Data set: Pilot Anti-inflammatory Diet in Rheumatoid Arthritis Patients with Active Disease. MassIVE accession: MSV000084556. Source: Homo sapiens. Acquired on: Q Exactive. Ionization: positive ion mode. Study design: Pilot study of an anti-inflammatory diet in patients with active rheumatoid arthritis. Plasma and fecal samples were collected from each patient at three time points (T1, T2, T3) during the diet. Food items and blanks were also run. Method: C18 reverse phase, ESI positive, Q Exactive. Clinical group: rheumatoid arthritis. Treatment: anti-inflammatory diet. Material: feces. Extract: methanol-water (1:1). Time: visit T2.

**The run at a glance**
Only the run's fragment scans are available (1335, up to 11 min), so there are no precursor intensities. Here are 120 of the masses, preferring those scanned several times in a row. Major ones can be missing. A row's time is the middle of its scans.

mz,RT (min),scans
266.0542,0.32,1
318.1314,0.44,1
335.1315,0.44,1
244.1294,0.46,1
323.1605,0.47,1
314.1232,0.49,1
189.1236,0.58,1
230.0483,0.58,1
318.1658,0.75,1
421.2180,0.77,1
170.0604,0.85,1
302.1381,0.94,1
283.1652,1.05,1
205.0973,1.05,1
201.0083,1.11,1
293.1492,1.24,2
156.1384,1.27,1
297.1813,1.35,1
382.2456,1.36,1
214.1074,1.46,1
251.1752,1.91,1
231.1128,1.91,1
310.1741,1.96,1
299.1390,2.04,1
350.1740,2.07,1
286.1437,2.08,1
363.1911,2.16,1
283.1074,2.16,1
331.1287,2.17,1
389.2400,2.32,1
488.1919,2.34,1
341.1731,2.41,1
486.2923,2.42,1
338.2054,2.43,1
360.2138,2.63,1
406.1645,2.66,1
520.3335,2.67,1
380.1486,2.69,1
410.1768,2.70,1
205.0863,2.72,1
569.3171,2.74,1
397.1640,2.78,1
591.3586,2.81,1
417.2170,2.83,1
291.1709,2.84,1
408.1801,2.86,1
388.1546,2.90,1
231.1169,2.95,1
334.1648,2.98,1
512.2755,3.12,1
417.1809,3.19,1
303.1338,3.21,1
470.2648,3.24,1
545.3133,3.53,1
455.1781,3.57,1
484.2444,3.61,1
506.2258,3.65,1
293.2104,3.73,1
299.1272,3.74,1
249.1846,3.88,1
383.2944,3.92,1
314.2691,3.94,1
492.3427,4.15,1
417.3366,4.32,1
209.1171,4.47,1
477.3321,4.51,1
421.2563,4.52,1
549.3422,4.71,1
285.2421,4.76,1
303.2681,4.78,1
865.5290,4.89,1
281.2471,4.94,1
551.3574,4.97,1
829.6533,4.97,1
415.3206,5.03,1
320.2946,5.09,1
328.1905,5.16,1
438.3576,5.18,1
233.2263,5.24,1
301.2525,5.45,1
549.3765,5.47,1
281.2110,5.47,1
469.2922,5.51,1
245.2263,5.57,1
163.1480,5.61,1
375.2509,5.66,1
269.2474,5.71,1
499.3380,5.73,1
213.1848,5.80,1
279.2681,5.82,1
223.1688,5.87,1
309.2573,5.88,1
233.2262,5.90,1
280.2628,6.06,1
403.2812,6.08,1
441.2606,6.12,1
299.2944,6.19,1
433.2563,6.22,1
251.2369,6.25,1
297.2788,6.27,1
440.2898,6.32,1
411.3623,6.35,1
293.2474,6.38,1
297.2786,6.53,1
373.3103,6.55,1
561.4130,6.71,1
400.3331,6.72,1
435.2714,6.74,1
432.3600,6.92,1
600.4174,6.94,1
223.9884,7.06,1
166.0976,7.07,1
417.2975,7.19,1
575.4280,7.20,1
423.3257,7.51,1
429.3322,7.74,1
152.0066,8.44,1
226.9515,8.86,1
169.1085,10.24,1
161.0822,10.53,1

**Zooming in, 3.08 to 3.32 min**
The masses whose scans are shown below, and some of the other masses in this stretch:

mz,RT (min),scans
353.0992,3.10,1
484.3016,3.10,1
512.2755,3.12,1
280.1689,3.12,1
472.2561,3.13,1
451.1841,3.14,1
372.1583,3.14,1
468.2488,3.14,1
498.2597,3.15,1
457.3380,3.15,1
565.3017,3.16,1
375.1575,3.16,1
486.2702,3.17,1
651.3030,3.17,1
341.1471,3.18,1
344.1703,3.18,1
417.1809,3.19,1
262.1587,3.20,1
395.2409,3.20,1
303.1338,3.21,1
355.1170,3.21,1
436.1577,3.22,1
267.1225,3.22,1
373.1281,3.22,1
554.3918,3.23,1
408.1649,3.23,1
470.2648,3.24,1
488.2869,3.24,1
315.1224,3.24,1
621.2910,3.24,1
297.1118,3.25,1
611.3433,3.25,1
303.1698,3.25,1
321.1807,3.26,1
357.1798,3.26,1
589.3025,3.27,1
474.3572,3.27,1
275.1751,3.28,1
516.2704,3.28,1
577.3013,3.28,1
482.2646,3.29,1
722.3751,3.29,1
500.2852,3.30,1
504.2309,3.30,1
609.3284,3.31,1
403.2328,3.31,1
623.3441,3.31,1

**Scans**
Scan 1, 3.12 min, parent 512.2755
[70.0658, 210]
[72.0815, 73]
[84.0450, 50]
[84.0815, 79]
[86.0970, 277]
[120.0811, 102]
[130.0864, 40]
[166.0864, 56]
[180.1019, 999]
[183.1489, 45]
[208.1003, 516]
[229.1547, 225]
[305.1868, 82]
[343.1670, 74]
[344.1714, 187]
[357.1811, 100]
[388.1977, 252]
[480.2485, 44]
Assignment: Best ion formula, uncertain: C25H42N3O6S+. Estimated probability 0.50.
Peaks: 305.1868 C17H25N2O3+; 229.1547 C11H21N2O3+; 208.1003 C8H18NO3S+; 183.1489 C10H19N2O+; 180.1019 C10H14NO2+; 166.0864 C9H12NO2+; 120.0811 C8H10N+; 86.0970 C5H12N+; 84.0815 C5H10N+; 84.0450 C4H6NO+; 72.0815 C4H10N+; 70.0658 C4H8N+

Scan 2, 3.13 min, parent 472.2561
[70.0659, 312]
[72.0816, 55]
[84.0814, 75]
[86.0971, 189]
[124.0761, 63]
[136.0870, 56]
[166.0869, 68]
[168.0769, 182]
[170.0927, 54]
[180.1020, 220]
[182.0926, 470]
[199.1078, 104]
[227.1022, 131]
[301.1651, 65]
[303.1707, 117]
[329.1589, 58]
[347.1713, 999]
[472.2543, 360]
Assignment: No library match. No formula scored well. By mass alone: 170.0927 C7H12N3O2+, 168.0769 C7H10N3O2+, 166.0869 C9H12NO2+, 136.0870 C7H10N3+, 124.0761 C7H10NO+, 86.0971 C5H12N+, 84.0814 C5H10N+, 72.0816 C4H10N+, 70.0659 C4H8N+. Possible markers: 86.0971 (leucine or isoleucine immonium), 70.0659 (proline immonium).

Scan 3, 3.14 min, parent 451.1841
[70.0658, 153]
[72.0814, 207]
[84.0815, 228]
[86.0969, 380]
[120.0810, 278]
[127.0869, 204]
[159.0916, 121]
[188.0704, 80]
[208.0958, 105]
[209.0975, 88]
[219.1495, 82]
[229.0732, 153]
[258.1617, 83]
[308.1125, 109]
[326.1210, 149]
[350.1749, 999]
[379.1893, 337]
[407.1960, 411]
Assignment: Best ion formula, uncertain: C24H24N6NaO2+. Another ion of the same compound would help confirm this. Estimated probability 0.59.
Peaks: 407.1960 C23H24N6Na+ (loss of CO2); 308.1125 C14H15N5NaO2+; 219.1495 C13H19N2O+; 209.0975 C15H13O+; 208.0958 C9H12N4O2+•; 188.0704 C11H10NO2+; 159.0916 C10H11N2+; 127.0869 C6H11N2O+; 120.0810 C8H10N+; 86.0969 C5H12N+; 84.0815 C5H10N+; 72.0814 C4H10N+; 70.0658 C4H8N+

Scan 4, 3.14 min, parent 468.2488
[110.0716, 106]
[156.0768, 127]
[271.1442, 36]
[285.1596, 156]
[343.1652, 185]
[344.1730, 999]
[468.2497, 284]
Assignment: Best ion formula, uncertain: C26H34N3O5+. Possibly formed in the source. Estimated probability 0.62.
Peaks: 468.2497 C26H34N3O5+ (precursor); 344.1730 C19H24N2O4+•; 343.1652 C19H23N2O4+; 285.1596 C17H21N2O2+; 156.0768 C6H10N3O2+; 110.0716 C5H8N3+

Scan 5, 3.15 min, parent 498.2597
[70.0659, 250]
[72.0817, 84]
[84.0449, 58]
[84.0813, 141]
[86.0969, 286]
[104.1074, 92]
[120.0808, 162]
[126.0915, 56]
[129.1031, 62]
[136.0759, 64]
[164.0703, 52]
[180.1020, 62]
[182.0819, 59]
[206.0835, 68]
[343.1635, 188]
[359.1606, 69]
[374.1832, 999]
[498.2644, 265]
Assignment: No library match. Tentative formulas, best first: C27H36N3O6+ 0.33. By mass alone: 136.0759 C8H10NO+, 129.1031 C6H13N2O+, 126.0915 C7H12NO+, 120.0808 C8H10N+, 104.1074 C5H14NO+, 86.0969 C5H12N+, 84.0813 C5H10N+, 84.0449 C4H6NO+, 70.0659 C4H8N+. Possible markers: 120.0808 (phenylalanine immonium), 70.0659 (proline immonium).

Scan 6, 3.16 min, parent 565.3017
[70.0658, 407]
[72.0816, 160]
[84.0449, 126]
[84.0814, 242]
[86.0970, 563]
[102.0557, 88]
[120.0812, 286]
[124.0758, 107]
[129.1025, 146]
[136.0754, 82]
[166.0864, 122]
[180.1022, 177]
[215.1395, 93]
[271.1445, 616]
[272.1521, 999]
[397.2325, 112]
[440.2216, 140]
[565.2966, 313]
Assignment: Best ion formula, uncertain: C31H41N4O6+. Estimated probability 0.58.
Peaks: 565.2966 C31H41N4O6+ (precursor); 440.2216 C29H30NO3+; 397.2325 C20H33N2O6+; 272.1521 C16H20N2O2+•; 271.1445 C16H19N2O2+; 215.1395 C10H19N2O3+; 180.1022 C10H14NO2+; 166.0864 C9H12NO2+; 136.0754 C8H10NO+; 129.1025 C6H13N2O+; 124.0758 C7H10NO+; 120.0812 C8H10N+; 102.0557 C4H8NO2+; 86.0970 C5H12N+; 84.0814 C5H10N+; 84.0449 C4H6NO+; 72.0816 C4H10N+; 70.0658 C4H8N+

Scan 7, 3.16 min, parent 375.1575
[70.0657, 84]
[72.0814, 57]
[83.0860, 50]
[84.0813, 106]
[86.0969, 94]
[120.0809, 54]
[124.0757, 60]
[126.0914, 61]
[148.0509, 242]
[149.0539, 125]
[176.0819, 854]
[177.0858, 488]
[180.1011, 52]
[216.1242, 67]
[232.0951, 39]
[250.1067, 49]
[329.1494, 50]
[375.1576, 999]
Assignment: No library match. No formula scored well. By mass alone: 126.0914 C7H12NO+, 124.0757 C7H10NO+, 120.0809 C8H10N+, 86.0969 C5H12N+, 84.0813 C5H10N+, 83.0860 C6H11+, 72.0814 C4H10N+, 70.0657 C4H8N+.

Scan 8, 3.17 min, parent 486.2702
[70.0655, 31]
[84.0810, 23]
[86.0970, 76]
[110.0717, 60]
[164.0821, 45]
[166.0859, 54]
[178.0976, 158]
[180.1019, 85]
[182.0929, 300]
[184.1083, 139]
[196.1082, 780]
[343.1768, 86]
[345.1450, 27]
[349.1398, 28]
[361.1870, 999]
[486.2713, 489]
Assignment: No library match. No formula scored well. By mass alone: 110.0717 C5H8N3+, 86.0970 C5H12N+.

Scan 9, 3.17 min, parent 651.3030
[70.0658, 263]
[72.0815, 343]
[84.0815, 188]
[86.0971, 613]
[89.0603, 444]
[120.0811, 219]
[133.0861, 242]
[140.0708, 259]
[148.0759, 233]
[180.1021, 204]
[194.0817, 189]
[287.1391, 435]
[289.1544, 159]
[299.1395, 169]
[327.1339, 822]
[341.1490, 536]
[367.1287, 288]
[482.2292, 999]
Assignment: Best ion formula, uncertain: C34H43N4O9+. Estimated probability 0.50.
Peaks: 482.2292 C26H32N3O6+; 367.1287 C20H19N2O5+; 341.1490 C19H21N2O4+; 327.1339 C18H19N2O4+; 299.1395 C17H19N2O3+; 289.1544 C16H21N2O3+; 287.1391 C16H19N2O3+; 194.0817 C10H12NO3+; 180.1021 C10H14NO2+; 148.0759 C9H10NO+; 140.0708 C7H10NO2+; 120.0811 C8H10N+; 86.0971 C5H12N+; 84.0815 C5H10N+; 72.0815 C4H10N+; 70.0658 C4H8N+

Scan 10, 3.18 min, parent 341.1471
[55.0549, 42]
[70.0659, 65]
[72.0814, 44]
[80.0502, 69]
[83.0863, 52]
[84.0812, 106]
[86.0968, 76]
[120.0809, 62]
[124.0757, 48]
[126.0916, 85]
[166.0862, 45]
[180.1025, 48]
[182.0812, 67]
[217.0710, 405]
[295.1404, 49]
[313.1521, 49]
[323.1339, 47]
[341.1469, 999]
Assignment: Best ion formula, uncertain: C17H20F3N2O2+. Estimated probability 0.64.
Possible structures for C17H19F3N2O2 [M+H]+ (probability): CCCN1CC(C)(C)C(Oc2ccc(C#N)c(C(F)(F)F)c2)C1=O (39%); something else (61%)
Peaks: 341.1469 C17H20F3N2O2+ (precursor); 313.1521 C16H20F3N2O+ (loss of CO); 180.1025 C10H14NO2+; 166.0862 C9H12NO2+; 126.0916 C7H12NO+; 124.0757 C7H10NO+; 120.0809 C8H10N+; 86.0968 C5H12N+; 84.0812 C5H10N+; 83.0863 C6H11+; 72.0814 C4H10N+; 70.0659 C4H8N+; 55.0549 C4H7+

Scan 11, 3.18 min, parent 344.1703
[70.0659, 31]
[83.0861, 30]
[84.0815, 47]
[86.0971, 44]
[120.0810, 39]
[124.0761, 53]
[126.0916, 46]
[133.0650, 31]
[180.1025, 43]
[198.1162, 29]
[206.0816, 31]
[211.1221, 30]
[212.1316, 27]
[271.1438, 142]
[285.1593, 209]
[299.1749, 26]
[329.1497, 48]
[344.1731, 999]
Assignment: Best ion formula, uncertain: C16H26NO7+. Possibly formed in the source.

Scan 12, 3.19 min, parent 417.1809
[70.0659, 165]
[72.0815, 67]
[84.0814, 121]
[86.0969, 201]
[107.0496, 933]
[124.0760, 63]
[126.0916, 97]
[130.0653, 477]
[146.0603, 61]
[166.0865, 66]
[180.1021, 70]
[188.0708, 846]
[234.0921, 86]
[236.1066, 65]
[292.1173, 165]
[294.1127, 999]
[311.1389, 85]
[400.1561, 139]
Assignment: Ion C25H25N2O4+, likely [M+H]+ of C25H24N2O4; structure open. Estimated probability 0.74.
Peaks: 400.1561 C25H22NO4+ (loss of NH3); 311.1389 C18H19N2O3+; 294.1127 C18H16NO3+; 236.1066 C16H14NO+; 234.0921 C16H12NO+; 188.0708 C11H10NO2+; 180.1021 C10H14NO2+; 166.0865 C9H12NO2+; 146.0603 C9H8NO+; 130.0653 C9H8N+; 126.0916 C7H12NO+; 124.0760 C7H10NO+; 107.0496 C7H7O+; 86.0969 C5H12N+; 84.0814 C5H10N+; 72.0815 C4H10N+; 70.0659 C4H8N+

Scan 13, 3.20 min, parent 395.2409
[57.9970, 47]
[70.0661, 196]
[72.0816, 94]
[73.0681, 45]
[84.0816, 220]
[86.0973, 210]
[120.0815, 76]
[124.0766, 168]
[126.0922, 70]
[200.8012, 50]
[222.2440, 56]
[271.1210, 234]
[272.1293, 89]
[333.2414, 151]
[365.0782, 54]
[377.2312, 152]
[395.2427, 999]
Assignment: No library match. No formula scored well. Losses from the precursor: H2O to 377.2312. By mass alone: 126.0922 C7H12NO+, 124.0766 C7H10NO+, 120.0815 C8H10N+, 72.0816 C4H10N+. Possible markers: 120.0815 (phenylalanine immonium).

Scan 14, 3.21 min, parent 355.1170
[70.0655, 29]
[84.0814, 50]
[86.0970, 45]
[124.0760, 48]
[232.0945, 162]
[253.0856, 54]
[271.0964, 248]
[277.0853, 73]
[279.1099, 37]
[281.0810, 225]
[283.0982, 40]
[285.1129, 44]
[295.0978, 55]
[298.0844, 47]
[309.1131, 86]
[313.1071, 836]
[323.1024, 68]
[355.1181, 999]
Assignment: Best ion formula, uncertain: C20H19O6+. Estimated probability 0.82.
Peaks: 355.1181 C20H19O6+ (precursor); 313.1071 C18H17O5+ (loss of C2H2O); 309.1131 C19H17O4+ (loss of CH2O2); 295.0978 C18H15O4+ (loss of C2H4O2); 285.1129 C17H17O4+ (loss of C3H2O2); 283.0982 C17H15O4+ (loss of C3H4O2); 281.0810 C17H13O4+ (loss of C3H6O2); 271.0964 C16H15O4+ (loss of C4H4O2); 253.0856 C16H13O3+

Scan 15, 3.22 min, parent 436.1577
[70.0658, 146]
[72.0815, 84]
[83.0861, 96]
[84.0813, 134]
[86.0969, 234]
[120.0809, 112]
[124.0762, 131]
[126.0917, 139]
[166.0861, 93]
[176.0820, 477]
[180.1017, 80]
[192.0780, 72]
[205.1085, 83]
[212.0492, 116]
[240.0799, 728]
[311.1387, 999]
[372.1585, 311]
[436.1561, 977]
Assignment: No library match. No formula scored well. By mass alone: 126.0917 C7H12NO+, 124.0762 C7H10NO+, 120.0809 C8H10N+, 86.0969 C5H12N+, 84.0813 C5H10N+, 83.0861 C6H11+, 72.0815 C4H10N+, 70.0658 C4H8N+. Possible markers: 86.0969 (leucine or isoleucine immonium).

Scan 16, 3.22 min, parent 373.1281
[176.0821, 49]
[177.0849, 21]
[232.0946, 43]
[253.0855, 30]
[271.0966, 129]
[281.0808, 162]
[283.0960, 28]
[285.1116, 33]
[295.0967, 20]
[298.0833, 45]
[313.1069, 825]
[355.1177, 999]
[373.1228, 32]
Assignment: Ion C20H21O7+, likely [M+H]+ of C20H20O7; structure open. Estimated probability 0.88.
Peaks: 355.1177 C20H19O6+ (loss of H2O); 313.1069 C18H17O5+ (loss of C2H4O2); 281.0808 C17H13O4+ (loss of C3H8O3); 271.0966 C16H15O4+

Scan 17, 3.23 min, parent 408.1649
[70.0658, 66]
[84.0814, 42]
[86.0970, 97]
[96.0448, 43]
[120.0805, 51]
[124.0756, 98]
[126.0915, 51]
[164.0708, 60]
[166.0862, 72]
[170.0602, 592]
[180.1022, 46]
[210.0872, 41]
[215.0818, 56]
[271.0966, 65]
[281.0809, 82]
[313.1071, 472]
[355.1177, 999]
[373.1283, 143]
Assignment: Ion formula C20H26NO8+; adduct and structure open. This scan alone may not settle the call. Estimated probability 0.93.
Peaks: 373.1283 C20H21O7+ (loss of H2O + NH3); 355.1177 C20H19O6+ (loss of 2 H2O + NH3); 313.1071 C18H17O5+; 281.0809 C17H13O4+; 271.0966 C16H15O4+; 180.1022 C10H14NO2+; 170.0602 C11H8NO+; 166.0862 C9H12NO2+; 164.0708 C9H10NO2+

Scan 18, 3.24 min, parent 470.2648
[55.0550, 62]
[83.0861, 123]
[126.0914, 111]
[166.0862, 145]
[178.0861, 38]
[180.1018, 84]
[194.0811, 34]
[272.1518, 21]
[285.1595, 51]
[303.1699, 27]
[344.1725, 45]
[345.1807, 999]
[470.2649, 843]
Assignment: Ion formula C26H36N3O5+; adduct and structure open. Possibly formed in the source. Estimated probability 0.91.
Peaks: 470.2649 C26H36N3O5+ (precursor); 345.1807 C19H25N2O4+; 285.1595 C17H21N2O2+; 180.1018 C10H14NO2+; 166.0862 C9H12NO2+; 126.0914 C7H12NO+; 83.0861 C6H11+; 55.0550 C4H7+

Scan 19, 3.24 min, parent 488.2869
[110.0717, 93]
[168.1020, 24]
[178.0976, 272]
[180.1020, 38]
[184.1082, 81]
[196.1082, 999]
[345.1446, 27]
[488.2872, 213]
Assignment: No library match. Tentative formulas, best first: C25H38N5O5+ 0.26. By mass alone: 110.0717 C5H8N3+.

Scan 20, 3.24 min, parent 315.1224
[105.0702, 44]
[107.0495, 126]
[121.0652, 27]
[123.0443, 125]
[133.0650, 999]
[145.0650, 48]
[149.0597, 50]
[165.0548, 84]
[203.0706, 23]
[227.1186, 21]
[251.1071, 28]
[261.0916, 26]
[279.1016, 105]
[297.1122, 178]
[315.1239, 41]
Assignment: Ion C18H19O5+, likely [M+H]+ of C18H18O5; structure open. Estimated probability 0.99. Likely class: Furanoid lignans.
Possible structures for C18H18O5 [M+H]+ (probability): 5-Hydroxyenterolactone, O=C1OCC(Cc2cccc(O)c2)C1Cc1cc(O)cc(O)c1 (26%); 4'-Hydroxyenterolactone, O=C1OCC(Cc2ccc(O)c(O)c2)C1Cc1cccc(O)c1 (10%); 4-Hydroxyenterolactone, O=C1OCC(Cc2cccc(O)c2)C1Cc1ccc(O)c(O)c1 (8%); 6'-Hydroxyenterolactone, O=C1OCC(Cc2cc(O)ccc2O)C1Cc1cccc(O)c1 (4%); 6-Hydroxyenterolactone, O=C1OCC(Cc2cccc(O)c2)C1Cc1cc(O)ccc1O (4%); something else (48%)
Peaks: 315.1239 C18H19O5+ (precursor); 297.1122 C18H17O4+ (loss of H2O); 279.1016 C18H15O3+ (loss of 2 H2O); 165.0548 C9H9O3+; 149.0597 C9H9O2+; 145.0650 C10H9O+; 133.0650 C9H9O+; 123.0443 C7H7O2+; 107.0495 C7H7O+; 105.0702 C8H9+

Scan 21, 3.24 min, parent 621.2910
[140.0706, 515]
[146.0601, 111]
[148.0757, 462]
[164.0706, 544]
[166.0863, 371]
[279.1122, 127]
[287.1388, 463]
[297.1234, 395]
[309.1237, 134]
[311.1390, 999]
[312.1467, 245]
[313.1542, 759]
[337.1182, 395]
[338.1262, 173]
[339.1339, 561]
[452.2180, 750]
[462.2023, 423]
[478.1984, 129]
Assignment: Ion C33H41N4O8+, likely [M+H]+ of C33H40N4O8; structure open. Estimated probability 0.97. Likely class: Tetrapyrroles and derivatives.
Peaks: 478.1984 C26H28N3O6+; 462.2023 C26H28N3O5+; 452.2180 C25H30N3O5+; 339.1339 C19H19N2O4+; 338.1262 C19H18N2O4+•; 337.1182 C19H17N2O4+; 313.1542 C18H21N2O3+; 312.1467 C18H20N2O3+•; 311.1390 C18H19N2O3+; 309.1237 C18H17N2O3+; 297.1234 C17H17N2O3+; 287.1388 C16H19N2O3+; 166.0863 C9H12NO2+; 164.0706 C9H10NO2+; 148.0757 C9H10NO+; 146.0601 C9H8NO+; 140.0706 C7H10NO2+

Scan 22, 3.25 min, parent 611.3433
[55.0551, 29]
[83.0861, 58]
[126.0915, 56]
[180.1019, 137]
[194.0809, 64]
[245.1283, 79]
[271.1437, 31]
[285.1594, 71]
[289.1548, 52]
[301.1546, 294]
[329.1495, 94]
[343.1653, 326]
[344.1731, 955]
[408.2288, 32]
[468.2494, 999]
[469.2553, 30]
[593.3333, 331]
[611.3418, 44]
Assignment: Ion C33H47N4O7+, likely [M+H]+ of C33H46N4O7; structure open. Estimated probability 0.96. Likely class: Tetrapyrroles and derivatives.
Peaks: 611.3418 C33H47N4O7+ (precursor); 593.3333 C33H45N4O6+ (loss of H2O); 468.2494 C26H34N3O5+; 344.1731 C19H24N2O4+•; 343.1653 C19H23N2O4+; 329.1495 C18H21N2O4+; 301.1546 C17H21N2O3+; 289.1548 C16H21N2O3+; 285.1594 C17H21N2O2+; 245.1283 C14H17N2O2+; 194.0809 C10H12NO3+; 180.1019 C10H14NO2+; 126.0915 C7H12NO+; 83.0861 C6H11+

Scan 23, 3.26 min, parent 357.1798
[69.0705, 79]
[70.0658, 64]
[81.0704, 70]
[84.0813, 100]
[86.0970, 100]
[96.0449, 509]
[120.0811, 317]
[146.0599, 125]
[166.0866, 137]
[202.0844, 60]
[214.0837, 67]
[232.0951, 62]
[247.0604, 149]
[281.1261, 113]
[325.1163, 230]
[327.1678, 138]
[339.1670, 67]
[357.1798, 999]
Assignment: Ion C20H25N2O4+, likely [M+H]+ of C20H24N2O4; structure open. Estimated probability 0.77. Likely class: Carboxylic acids and derivatives. This scan alone may not settle the call.
Peaks: 357.1798 C20H25N2O4+ (precursor); 166.0866 C9H12NO2+; 146.0599 C9H8NO+; 120.0811 C8H10N+; 96.0449 C5H6NO+; 86.0970 C5H12N+; 84.0813 C5H10N+; 81.0704 C6H9+; 70.0658 C4H8N+; 69.0705 C5H9+

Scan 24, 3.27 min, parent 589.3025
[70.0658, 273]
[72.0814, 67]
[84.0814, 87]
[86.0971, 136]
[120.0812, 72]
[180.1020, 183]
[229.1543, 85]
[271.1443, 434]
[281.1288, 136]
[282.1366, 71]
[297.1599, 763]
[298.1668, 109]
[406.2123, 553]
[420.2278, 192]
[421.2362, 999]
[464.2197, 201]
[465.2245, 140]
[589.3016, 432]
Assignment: Ion C33H41N4O6+, likely [M+H]+ of C33H40N4O6; structure open. Estimated probability 0.72.
Possible structures for C33H40N4O6 [M+H]+ (probability): C=CC1=C(C)C(CC2=NC(=Cc3[nH]c(CC4NC(=O)C(C)=C4CC)c(C)c3CCC(=O)O)C(CCC(=O)O)=C2C)NC1=O (15%); something else (85%)
Peaks: 589.3016 C33H41N4O6+ (precursor); 464.2197 C26H30N3O5+; 421.2362 C25H31N3O3+•; 420.2278 C25H30N3O3+; 406.2123 C24H28N3O3+; 298.1668 C15H24NO5+; 297.1599 C18H21N2O2+; 281.1288 C17H17N2O2+; 271.1443 C16H19N2O2+; 229.1543 C11H21N2O3+; 180.1020 C10H14NO2+; 120.0812 C8H10N+; 86.0971 C5H12N+; 84.0814 C5H10N+; 72.0814 C4H10N+; 70.0658 C4H8N+

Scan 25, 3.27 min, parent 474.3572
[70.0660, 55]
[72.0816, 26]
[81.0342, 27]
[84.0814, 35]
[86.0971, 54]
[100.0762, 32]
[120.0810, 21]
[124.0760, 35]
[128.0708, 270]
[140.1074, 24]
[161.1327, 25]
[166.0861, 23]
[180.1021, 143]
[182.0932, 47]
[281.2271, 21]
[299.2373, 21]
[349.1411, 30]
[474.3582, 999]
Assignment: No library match. Tentative formulas, best first: C29H48NO4+ 0.73. If C29H48NO4+: assigned ions: 299.2373 C21H31O+, 281.2271 C21H29+, 180.1021 C10H14NO2+, 166.0861 C9H12NO2+, 161.1327 C12H17+, 140.1074 C8H14NO+, 128.0708 C6H10NO2+, 124.0760 C7H10NO+, 120.0810 C8H10N+, 100.0762 C5H10NO+, 86.0971 C5H12N+, 84.0814 C5H10N+, 81.0342 C5H5O+, 72.0816 C4H10N+, 70.0660 C4H8N+.

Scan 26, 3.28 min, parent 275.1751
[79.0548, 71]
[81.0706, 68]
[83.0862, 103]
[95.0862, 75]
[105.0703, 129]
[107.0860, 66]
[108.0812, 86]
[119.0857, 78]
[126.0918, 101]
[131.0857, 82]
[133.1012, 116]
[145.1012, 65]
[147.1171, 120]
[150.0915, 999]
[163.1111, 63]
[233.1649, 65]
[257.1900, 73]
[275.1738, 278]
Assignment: Best ion formula, uncertain: C16H23N2O2+. Estimated probability 0.73.
Peaks: 275.1738 C16H23N2O2+ (precursor); 233.1649 C14H21N2O+ (loss of C2H2O); 163.1111 C11H15O+; 150.0915 C9H12NO+; 147.1171 C11H15+; 145.1012 C11H13+; 133.1012 C10H13+; 131.0857 C10H11+; 126.0918 C7H12NO+; 119.0857 C9H11+; 108.0812 C7H10N+; 107.0860 C8H11+; 105.0703 C8H9+; 95.0862 C7H11+; 83.0862 C6H11+; 81.0706 C6H9+; 79.0548 C6H7+

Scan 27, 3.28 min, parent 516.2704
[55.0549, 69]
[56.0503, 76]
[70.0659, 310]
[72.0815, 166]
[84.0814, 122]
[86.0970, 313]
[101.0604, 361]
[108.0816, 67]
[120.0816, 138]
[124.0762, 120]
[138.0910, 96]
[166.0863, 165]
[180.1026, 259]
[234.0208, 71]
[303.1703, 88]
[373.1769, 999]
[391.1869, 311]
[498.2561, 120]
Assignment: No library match. Tentative formulas, best first: C27H38N3O7+ 0.75. The first would be C27H37N3O7 as [M+H]+. If C27H38N3O7+: assigned product ions: 391.1869 C20H27N2O6+, 373.1769 C20H25N2O5+, 303.1703 C17H23N2O3+, 180.1026 C10H14NO2+, 166.0863 C9H12NO2+, 138.0910 C8H12NO+, 124.0762 C7H10NO+, 120.0816 C8H10N+, 108.0816 C7H10N+, 101.0604 C5H9O2+, 86.0970 C5H12N+, 84.0814 C5H10N+, 72.0815 C4H10N+, 70.0659 C4H8N+, 56.0503 C3H6N+, 55.0549 C4H7+.

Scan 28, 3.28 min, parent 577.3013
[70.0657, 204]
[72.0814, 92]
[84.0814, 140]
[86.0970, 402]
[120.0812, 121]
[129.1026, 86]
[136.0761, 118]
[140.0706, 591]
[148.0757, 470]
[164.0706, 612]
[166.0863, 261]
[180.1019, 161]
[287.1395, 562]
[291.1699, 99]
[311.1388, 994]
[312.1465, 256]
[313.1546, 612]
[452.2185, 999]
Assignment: Best ion formula, uncertain: C32H41N4O6+. Estimated probability 0.58.
Peaks: 452.2185 C25H30N3O5+; 313.1546 C18H21N2O3+; 312.1465 C18H20N2O3+•; 311.1388 C18H19N2O3+; 291.1699 C16H23N2O3+; 287.1395 C16H19N2O3+; 180.1019 C10H14NO2+; 166.0863 C9H12NO2+; 164.0706 C9H10NO2+; 148.0757 C9H10NO+; 140.0706 C7H10NO2+; 136.0761 C8H10NO+; 129.1026 C6H13N2O+; 120.0812 C8H10N+; 86.0970 C5H12N+; 84.0814 C5H10N+; 72.0814 C4H10N+; 70.0657 C4H8N+

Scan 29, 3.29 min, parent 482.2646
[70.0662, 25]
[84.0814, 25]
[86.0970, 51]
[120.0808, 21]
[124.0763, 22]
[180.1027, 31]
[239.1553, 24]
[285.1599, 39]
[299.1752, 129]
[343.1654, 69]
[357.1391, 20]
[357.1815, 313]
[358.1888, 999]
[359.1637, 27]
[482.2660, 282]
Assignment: Best ion formula, uncertain: C27H36N3O5+. Another ion of the same compound would help confirm this. Estimated probability 0.51.
Peaks: 482.2660 C27H36N3O5+ (precursor); 358.1888 C20H26N2O4+•; 357.1815 C20H25N2O4+; 343.1654 C19H23N2O4+; 299.1752 C18H23N2O2+; 86.0970 C5H12N+

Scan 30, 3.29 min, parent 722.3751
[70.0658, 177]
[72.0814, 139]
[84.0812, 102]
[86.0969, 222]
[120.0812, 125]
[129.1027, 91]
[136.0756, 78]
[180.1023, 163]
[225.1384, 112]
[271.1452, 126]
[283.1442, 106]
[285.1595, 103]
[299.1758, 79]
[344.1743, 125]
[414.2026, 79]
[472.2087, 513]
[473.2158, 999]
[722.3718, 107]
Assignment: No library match. No formula scored well. By mass alone: 129.1027 C6H13N2O+, 120.0812 C8H10N+, 86.0969 C5H12N+, 84.0812 C5H10N+, 72.0814 C4H10N+, 70.0658 C4H8N+. Possible markers: 86.0969 (leucine or isoleucine immonium), 70.0658 (proline immonium).

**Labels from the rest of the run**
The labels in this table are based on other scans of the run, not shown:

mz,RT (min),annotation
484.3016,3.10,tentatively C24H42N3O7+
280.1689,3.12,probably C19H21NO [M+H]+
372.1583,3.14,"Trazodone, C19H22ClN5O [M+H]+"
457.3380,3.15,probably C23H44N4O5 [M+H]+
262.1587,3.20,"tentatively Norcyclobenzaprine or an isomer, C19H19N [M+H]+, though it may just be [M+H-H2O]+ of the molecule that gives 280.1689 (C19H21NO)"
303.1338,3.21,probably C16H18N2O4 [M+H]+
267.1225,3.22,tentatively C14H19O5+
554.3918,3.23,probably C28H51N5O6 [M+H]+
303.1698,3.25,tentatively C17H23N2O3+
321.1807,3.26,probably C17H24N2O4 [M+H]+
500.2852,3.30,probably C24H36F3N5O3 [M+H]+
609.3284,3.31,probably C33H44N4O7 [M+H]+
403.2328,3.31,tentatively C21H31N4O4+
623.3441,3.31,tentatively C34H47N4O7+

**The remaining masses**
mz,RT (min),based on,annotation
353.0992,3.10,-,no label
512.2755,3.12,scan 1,tentatively C25H42N3O6S+
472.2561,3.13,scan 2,no label
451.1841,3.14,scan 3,tentatively C24H24N6NaO2+
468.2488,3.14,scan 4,tentatively C26H34N3O5+
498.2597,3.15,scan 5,no label
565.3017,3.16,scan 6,tentatively C31H41N4O6+
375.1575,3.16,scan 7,no label
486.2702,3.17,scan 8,no label
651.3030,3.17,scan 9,tentatively C34H43N4O9+
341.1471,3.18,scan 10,tentatively C17H20F3N2O2+
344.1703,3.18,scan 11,tentatively C16H26NO7+
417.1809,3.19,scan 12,probably C25H24N2O4 [M+H]+
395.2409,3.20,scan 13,no label
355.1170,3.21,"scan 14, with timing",probably [M+H-H2O]+ of the molecule that gives 373.1281 (C20H20O7)
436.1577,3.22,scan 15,no label
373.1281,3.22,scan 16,probably C20H20O7 [M+H]+
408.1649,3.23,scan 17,probably C20H26NO8+
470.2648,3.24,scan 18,probably C26H36N3O5+
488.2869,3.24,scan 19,no label
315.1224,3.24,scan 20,probably C18H18O5 [M+H]+
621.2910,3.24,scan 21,probably C33H40N4O8 [M+H]+
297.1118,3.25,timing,probably [M+H-H2O]+ of the molecule that gives 315.1224 (C18H18O5)
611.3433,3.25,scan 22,probably C33H46N4O7 [M+H]+
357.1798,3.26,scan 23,probably C20H24N2O4 [M+H]+
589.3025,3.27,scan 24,probably C33H40N4O6 [M+H]+
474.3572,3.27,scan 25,no label
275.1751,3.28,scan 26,tentatively C16H23N2O2+
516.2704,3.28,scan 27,no label
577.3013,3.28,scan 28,tentatively C32H41N4O6+
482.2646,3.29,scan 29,tentatively C27H36N3O5+
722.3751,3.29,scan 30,no label
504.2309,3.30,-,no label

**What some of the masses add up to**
- At 3.22 min, 2 masses probably come from one molecule, C20H20O7: 373.1281 [M+H]+ and 355.1170 [M+H-H2O]+.
- At 3.24 min, 2 masses probably come from one molecule, C18H18O5: 315.1224 [M+H]+ and 297.1118 [M+H-H2O]+.